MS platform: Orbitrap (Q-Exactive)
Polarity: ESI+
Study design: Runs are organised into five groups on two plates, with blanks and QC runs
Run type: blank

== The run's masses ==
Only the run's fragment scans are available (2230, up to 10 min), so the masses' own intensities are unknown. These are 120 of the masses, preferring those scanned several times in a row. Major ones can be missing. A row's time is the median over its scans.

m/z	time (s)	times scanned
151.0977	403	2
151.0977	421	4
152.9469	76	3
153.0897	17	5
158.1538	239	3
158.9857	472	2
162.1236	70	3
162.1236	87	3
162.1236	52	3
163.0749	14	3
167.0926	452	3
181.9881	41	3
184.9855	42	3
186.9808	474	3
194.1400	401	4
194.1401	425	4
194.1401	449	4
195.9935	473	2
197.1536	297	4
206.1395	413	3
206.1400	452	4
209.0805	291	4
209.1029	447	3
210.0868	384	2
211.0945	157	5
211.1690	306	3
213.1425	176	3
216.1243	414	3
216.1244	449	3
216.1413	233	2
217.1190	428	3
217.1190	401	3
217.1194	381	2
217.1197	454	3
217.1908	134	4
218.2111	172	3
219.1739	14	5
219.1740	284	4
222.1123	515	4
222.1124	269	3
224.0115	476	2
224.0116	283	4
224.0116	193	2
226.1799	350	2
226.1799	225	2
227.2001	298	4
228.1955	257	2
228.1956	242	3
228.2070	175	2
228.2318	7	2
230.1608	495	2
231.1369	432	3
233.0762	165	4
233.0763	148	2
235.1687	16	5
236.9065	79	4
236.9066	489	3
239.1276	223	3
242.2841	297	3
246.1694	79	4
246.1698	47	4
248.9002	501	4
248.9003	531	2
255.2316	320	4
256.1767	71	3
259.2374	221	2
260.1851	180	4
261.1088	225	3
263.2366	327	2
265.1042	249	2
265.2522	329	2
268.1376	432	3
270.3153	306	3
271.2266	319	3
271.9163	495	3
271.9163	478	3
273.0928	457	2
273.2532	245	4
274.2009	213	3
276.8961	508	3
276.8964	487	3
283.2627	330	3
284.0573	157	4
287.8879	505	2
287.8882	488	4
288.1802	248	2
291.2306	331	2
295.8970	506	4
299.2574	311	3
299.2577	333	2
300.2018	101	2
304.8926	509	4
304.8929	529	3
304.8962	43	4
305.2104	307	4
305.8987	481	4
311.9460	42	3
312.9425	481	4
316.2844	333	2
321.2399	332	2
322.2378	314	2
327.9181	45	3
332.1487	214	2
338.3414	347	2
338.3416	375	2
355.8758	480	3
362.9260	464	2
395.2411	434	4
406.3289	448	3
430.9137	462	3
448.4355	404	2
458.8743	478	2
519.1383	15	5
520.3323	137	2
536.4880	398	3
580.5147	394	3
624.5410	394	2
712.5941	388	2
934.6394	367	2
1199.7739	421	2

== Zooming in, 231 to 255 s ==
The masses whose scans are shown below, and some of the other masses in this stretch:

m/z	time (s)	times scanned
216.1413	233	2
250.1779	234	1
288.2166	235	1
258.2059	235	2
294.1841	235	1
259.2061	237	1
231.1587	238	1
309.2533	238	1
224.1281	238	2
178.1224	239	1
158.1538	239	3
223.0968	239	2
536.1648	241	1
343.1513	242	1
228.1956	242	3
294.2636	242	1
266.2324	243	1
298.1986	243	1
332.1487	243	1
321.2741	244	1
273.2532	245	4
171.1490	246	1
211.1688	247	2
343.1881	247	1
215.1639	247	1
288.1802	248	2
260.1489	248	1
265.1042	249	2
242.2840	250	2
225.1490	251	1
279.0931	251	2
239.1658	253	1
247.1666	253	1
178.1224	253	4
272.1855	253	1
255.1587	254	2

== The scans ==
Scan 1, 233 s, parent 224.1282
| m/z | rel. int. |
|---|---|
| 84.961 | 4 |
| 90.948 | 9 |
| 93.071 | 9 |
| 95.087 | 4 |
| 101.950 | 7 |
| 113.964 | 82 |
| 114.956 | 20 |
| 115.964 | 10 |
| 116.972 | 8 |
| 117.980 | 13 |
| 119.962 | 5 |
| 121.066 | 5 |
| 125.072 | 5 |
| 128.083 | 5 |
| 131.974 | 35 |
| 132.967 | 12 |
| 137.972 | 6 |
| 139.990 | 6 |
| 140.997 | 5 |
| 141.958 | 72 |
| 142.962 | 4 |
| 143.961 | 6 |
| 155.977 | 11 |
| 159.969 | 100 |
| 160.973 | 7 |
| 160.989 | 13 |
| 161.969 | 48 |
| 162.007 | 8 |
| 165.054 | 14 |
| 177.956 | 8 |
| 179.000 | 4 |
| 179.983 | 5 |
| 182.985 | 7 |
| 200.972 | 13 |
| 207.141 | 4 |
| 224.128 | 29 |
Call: Best ion formula, uncertain: C12H18NO3+. The call may need more than this one scan. Much of the strong signal is not assigned to this ion.

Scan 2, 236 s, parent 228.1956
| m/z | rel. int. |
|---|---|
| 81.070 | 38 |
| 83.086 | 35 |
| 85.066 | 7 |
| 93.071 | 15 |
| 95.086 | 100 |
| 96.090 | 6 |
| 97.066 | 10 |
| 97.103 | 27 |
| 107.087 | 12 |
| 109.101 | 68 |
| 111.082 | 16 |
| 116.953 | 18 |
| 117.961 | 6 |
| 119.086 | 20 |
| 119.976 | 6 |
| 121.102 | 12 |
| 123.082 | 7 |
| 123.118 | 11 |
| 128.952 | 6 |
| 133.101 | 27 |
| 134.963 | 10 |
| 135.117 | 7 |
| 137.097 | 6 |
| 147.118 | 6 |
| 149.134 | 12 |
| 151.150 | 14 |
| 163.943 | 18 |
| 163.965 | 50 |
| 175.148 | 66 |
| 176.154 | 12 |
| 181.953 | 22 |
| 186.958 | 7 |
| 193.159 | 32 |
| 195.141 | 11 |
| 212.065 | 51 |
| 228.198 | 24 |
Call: The ion is C13H26NO2+. This scan alone may not settle the call.
Assigned peaks: m/z 228.198 C13H26NO2+ precursor | m/z 193.159 C13H21O+ loss of H2O + NH3 | m/z 175.148 C13H19+ loss of 2 H2O + NH3 | m/z 147.118 C11H15+ | m/z 135.117 C10H15+ | m/z 133.101 C10H13+ | m/z 123.082 C8H11O+ | m/z 121.102 C9H13+ | m/z 119.086 C9H11+ | m/z 109.101 C8H13+ loss of C5H13NO2 | m/z 97.066 C6H9O+ loss of C7H17NO | m/z 95.086 C7H11+ loss of C6H15NO2 | m/z 85.066 C5H9O+ loss of C8H17NO | m/z 83.086 C6H11+ loss of C7H15NO2 | m/z 81.070 C6H9+ loss of C7H17NO2

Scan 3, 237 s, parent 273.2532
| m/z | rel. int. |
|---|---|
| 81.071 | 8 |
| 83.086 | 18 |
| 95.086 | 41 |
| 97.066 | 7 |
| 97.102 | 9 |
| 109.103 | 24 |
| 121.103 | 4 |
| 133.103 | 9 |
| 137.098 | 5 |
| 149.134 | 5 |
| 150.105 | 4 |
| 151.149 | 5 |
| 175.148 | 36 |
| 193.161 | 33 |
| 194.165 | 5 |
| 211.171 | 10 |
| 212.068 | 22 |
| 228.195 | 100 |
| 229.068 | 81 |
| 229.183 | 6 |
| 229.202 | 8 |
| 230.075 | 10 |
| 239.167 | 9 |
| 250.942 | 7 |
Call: Best ion formula, uncertain: C15H33N2O2+.

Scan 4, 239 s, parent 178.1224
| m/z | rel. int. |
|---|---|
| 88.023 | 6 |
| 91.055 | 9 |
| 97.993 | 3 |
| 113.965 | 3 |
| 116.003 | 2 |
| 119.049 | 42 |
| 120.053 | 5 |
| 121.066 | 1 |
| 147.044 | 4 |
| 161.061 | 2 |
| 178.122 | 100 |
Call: The ion is C11H16NO+.
Assigned peaks: m/z 178.122 C11H16NO+ precursor | m/z 119.049 C8H7O+ loss of C3H9N | m/z 91.055 C7H7+ loss of C4H9NO

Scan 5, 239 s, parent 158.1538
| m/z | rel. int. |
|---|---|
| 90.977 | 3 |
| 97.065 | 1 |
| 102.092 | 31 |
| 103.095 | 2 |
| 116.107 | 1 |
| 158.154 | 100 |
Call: Ion C9H20NO+, likely [M+H]+ of C9H19NO; structure open.
Assigned peaks: m/z 158.154 C9H20NO+ precursor | m/z 102.092 C5H12NO+ loss of C4H8

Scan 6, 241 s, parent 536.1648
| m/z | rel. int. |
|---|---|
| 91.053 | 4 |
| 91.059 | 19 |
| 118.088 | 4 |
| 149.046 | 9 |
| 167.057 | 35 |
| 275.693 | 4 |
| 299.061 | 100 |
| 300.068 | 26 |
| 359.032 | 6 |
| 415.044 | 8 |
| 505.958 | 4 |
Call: Reads as siloxane background ion.

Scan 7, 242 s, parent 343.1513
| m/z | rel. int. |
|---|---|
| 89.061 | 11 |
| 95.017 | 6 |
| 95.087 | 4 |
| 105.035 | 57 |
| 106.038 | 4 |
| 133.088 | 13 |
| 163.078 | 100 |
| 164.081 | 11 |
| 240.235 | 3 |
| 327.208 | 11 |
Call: The ion is C18H24NaO5+. This ion alone may not settle the call. Much of the strong signal is not assigned to this ion.

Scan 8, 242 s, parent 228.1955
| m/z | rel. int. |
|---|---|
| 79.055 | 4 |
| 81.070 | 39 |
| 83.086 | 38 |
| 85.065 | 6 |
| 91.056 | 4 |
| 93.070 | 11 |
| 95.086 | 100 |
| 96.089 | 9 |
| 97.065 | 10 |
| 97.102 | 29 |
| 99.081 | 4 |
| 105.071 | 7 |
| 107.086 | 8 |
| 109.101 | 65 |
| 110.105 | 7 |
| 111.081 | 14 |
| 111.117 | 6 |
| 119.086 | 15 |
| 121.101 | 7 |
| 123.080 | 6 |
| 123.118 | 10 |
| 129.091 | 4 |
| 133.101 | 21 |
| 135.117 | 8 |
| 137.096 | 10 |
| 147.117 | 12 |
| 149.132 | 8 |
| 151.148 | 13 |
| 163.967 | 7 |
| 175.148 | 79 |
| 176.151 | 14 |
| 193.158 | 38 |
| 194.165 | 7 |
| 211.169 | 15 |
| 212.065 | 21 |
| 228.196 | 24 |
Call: The ion is C13H26NO2+.
Assigned peaks: m/z 228.196 C13H26NO2+ precursor | m/z 211.169 C13H23O2+ loss of NH3 | m/z 193.158 C13H21O+ loss of H2O + NH3 | m/z 175.148 C13H19+ loss of 2 H2O + NH3 | m/z 151.148 C11H19+ loss of C2H7NO2 | m/z 149.132 C11H17+ | m/z 147.117 C11H15+ | m/z 135.117 C10H15+ | m/z 133.101 C10H13+ | m/z 129.091 C7H13O2+ loss of C6H13N | m/z 123.080 C8H11O+ | m/z 121.101 C9H13+ | m/z 119.086 C9H11+ | m/z 111.117 C8H15+ loss of C5H11NO2 | m/z 111.081 C7H11O+ loss of C6H15NO | m/z 109.101 C8H13+ loss of C5H13NO2 | m/z 107.086 C8H11+ | m/z 99.081 C6H11O+ loss of C7H15NO | m/z 97.102 C7H13+ loss of C6H13NO2 | m/z 97.065 C6H9O+ loss of C7H17NO | m/z 95.086 C7H11+ loss of C6H15NO2 | m/z 93.070 C7H9+ | m/z 85.065 C5H9O+ loss of C8H17NO | m/z 83.086 C6H11+ loss of C7H15NO2 | m/z 81.070 C6H9+ loss of C7H17NO2

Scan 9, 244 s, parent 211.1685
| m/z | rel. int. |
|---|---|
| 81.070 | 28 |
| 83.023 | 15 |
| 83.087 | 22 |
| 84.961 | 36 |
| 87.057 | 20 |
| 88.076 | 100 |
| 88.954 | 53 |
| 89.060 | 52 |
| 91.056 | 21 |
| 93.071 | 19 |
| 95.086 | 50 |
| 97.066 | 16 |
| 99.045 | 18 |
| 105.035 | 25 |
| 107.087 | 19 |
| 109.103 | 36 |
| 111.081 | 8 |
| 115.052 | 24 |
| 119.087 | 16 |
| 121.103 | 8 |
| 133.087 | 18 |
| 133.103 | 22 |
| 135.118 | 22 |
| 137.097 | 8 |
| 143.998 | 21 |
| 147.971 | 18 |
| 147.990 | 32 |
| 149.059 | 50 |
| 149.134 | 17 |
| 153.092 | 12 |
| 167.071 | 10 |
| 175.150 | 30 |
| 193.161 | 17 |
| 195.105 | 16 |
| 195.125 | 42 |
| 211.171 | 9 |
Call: Ion C13H23O2+, likely [M+H]+ of C13H22O2; structure open. Much of the strong signal is not assigned to this ion.

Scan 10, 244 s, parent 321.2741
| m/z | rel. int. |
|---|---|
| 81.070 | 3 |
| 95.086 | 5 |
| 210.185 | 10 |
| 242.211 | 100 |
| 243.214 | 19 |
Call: Best ion formula, uncertain: C16H37N2O4+. This ion alone may not settle the call.

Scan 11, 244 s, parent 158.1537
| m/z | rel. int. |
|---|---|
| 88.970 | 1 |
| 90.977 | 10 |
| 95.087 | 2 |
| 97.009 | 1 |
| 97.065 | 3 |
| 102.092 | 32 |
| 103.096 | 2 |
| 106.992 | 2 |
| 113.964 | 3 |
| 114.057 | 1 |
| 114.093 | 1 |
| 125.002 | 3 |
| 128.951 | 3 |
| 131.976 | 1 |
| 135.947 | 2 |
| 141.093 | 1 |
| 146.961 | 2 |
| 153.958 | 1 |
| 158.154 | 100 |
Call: Ion C9H20NO+, likely [M+H]+ of C9H19NO; structure open.
Assigned peaks: m/z 158.154 C9H20NO+ precursor | m/z 102.092 C5H12NO+ loss of C4H8

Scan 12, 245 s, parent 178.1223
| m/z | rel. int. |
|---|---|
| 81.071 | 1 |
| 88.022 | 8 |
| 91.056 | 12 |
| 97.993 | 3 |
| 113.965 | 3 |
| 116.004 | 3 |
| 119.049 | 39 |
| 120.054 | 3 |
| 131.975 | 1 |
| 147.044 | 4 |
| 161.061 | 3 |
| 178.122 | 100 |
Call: The ion is C11H16NO+.
Assigned peaks: m/z 178.122 C11H16NO+ precursor | m/z 119.049 C8H7O+ loss of C3H9N

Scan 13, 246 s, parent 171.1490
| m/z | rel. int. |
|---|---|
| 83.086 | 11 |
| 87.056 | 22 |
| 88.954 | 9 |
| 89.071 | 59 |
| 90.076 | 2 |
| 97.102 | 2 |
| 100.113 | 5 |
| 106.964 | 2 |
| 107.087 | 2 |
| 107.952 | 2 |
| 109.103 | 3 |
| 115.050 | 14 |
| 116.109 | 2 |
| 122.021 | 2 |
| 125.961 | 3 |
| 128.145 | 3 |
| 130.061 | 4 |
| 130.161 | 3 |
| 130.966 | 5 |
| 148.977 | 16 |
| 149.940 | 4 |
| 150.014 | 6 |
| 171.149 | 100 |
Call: Ion C9H19N2O+, likely [M+H]+ of C9H18N2O; structure open.
Ranked candidates for C9H18N2O [M+H]+: 0.13 1-Cyclohexyl-3-ethylurea, CCNC(=O)NC1CCCCC1 | 0.87 something else
Assigned peaks: m/z 171.149 C9H19N2O+ precursor | m/z 100.113 C6H14N+ loss of C3H5NO | m/z 89.071 C3H9N2O+ loss of C6H10 | m/z 87.056 C3H7N2O+ loss of C6H12 | m/z 83.086 C6H11+ loss of C3H8N2O

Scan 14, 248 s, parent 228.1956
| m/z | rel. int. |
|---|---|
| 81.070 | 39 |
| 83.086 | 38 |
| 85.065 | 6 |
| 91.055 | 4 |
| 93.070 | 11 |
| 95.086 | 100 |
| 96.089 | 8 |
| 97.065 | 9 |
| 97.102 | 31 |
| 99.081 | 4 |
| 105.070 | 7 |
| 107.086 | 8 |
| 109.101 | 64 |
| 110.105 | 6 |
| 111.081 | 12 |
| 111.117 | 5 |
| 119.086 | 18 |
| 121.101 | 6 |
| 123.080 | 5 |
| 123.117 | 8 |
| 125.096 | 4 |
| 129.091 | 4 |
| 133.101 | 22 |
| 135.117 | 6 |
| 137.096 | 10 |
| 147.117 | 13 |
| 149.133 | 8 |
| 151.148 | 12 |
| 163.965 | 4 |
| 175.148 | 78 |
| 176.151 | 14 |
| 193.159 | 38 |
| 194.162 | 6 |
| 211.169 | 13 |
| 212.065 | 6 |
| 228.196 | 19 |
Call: Comes out with scan 9, and together they fit one molecule, C13H22O2, as [M+H]+ there and [M+NH4]+ here. So this ion is probably C13H26NO2+.
Assigned peaks: m/z 228.196 C13H26NO2+ precursor | m/z 211.169 C13H23O2+ loss of NH3 | m/z 193.159 C13H21O+ loss of H2O + NH3 | m/z 175.148 C13H19+ loss of 2 H2O + NH3 | m/z 151.148 C11H19+ loss of C2H7NO2 | m/z 149.133 C11H17+ | m/z 147.117 C11H15+ | m/z 135.117 C10H15+ | m/z 133.101 C10H13+ | m/z 129.091 C7H13O2+ loss of C6H13N | m/z 123.117 C9H15+ loss of C4H11NO2 | m/z 123.080 C8H11O+ | m/z 121.101 C9H13+ | m/z 119.086 C9H11+ | m/z 111.117 C8H15+ loss of C5H11NO2 | m/z 111.081 C7H11O+ loss of C6H15NO | m/z 109.101 C8H13+ loss of C5H13NO2 | m/z 107.086 C8H11+ | m/z 105.070 C8H9+ | m/z 97.102 C7H13+ loss of C6H13NO2 | m/z 97.065 C6H9O+ loss of C7H17NO | m/z 95.086 C7H11+ loss of C6H15NO2 | m/z 93.070 C7H9+ | m/z 85.065 C5H9O+ loss of C8H17NO | m/z 83.086 C6H11+ loss of C7H15NO2 | m/z 81.070 C6H9+ loss of C7H17NO2

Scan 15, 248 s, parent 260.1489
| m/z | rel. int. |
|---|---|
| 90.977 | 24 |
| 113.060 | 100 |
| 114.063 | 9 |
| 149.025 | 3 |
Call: Tentatively C=C(C)C(=O)OCCOCCOC(=O)C(=C)C (C12H18O5, [M+NH4]+).
Ranked candidates for C12H18O5 [M+NH4]+: 0.54 C=C(C)C(=O)OCCOCCOC(=O)C(=C)C | 0.46 something else
Assigned peaks: m/z 113.060 C6H9O2+ loss of C6H13NO3

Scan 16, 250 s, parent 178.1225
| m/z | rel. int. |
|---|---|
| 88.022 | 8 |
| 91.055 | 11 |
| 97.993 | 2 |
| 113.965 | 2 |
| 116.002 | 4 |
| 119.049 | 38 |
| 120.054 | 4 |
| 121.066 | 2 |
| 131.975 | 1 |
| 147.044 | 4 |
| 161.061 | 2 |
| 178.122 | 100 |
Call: The ion is C11H16NO+.
Assigned peaks: m/z 178.122 C11H16NO+ precursor | m/z 119.049 C8H7O+ loss of C3H9N | m/z 91.055 C7H7+ loss of C4H9NO

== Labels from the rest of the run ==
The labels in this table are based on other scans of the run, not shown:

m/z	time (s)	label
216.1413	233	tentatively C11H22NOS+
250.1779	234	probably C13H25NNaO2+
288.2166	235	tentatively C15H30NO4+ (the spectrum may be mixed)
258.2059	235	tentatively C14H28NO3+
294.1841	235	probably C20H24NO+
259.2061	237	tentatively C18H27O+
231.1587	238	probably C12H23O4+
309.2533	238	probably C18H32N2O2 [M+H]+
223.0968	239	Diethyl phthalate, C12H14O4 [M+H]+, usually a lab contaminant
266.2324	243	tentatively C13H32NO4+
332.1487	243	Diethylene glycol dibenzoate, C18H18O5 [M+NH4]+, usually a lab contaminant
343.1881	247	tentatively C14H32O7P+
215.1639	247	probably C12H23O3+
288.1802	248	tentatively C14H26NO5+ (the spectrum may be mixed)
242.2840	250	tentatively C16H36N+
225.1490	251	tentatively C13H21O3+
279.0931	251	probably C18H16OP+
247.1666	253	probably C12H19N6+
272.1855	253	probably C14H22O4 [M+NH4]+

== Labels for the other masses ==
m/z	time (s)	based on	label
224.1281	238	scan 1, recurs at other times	tentatively C12H18NO3+ (the spectrum may be mixed) (perhaps background, or a peak's tail)
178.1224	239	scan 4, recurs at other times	C11H16NO+ (perhaps background, or a peak's tail)
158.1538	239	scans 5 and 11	probably C9H19NO [M+H]+
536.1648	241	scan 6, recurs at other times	probably a siloxane background ion (perhaps background, or a peak's tail)
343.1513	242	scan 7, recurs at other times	probably C18H24NaO5+ (the spectrum may be mixed) (perhaps background, or a peak's tail)
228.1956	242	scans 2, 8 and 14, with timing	probably [M+NH4]+ of the molecule that gives 211.1688 (C13H22O2)
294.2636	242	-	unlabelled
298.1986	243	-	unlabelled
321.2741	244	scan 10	tentatively C16H37N2O4+
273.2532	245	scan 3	tentatively C15H33N2O2+
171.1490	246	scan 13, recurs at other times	probably C9H18N2O [M+H]+ (perhaps background, or a peak's tail)
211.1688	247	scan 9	probably C13H22O2 [M+H]+ (the spectrum may be mixed)
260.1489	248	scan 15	tentatively C=C(C)C(=O)OCCOCCOC(=O)C(=C)C, C12H18O5 [M+NH4]+, usually a lab contaminant
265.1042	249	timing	probably [M+Na]+ of the molecule that gives 260.1489 (tentatively C=C(C)C(=O)OCCOCCOC(=O)C(=C)C), usually a lab contaminant
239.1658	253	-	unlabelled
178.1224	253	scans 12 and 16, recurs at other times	C11H16NO+ (perhaps background, or a peak's tail)
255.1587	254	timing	probably [M+H]+ of the molecule that gives 272.1855 (C14H22O4)

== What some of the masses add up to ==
- At 247 s, 2 masses probably come from one molecule, C13H22O2: 211.1688 [M+H]+ and 228.1956 [M+NH4]+.
- At 248 s, 2 masses probably come from one molecule, tentatively C=C(C)C(=O)OCCOCCOC(=O)C(=C)C (C12H18O5), usually a lab contaminant: 260.1489 [M+NH4]+ and 265.1042 [M+Na]+.
- At 253 s, 2 masses probably come from one molecule, C14H22O4: 272.1855 [M+NH4]+ and 255.1587 [M+H]+.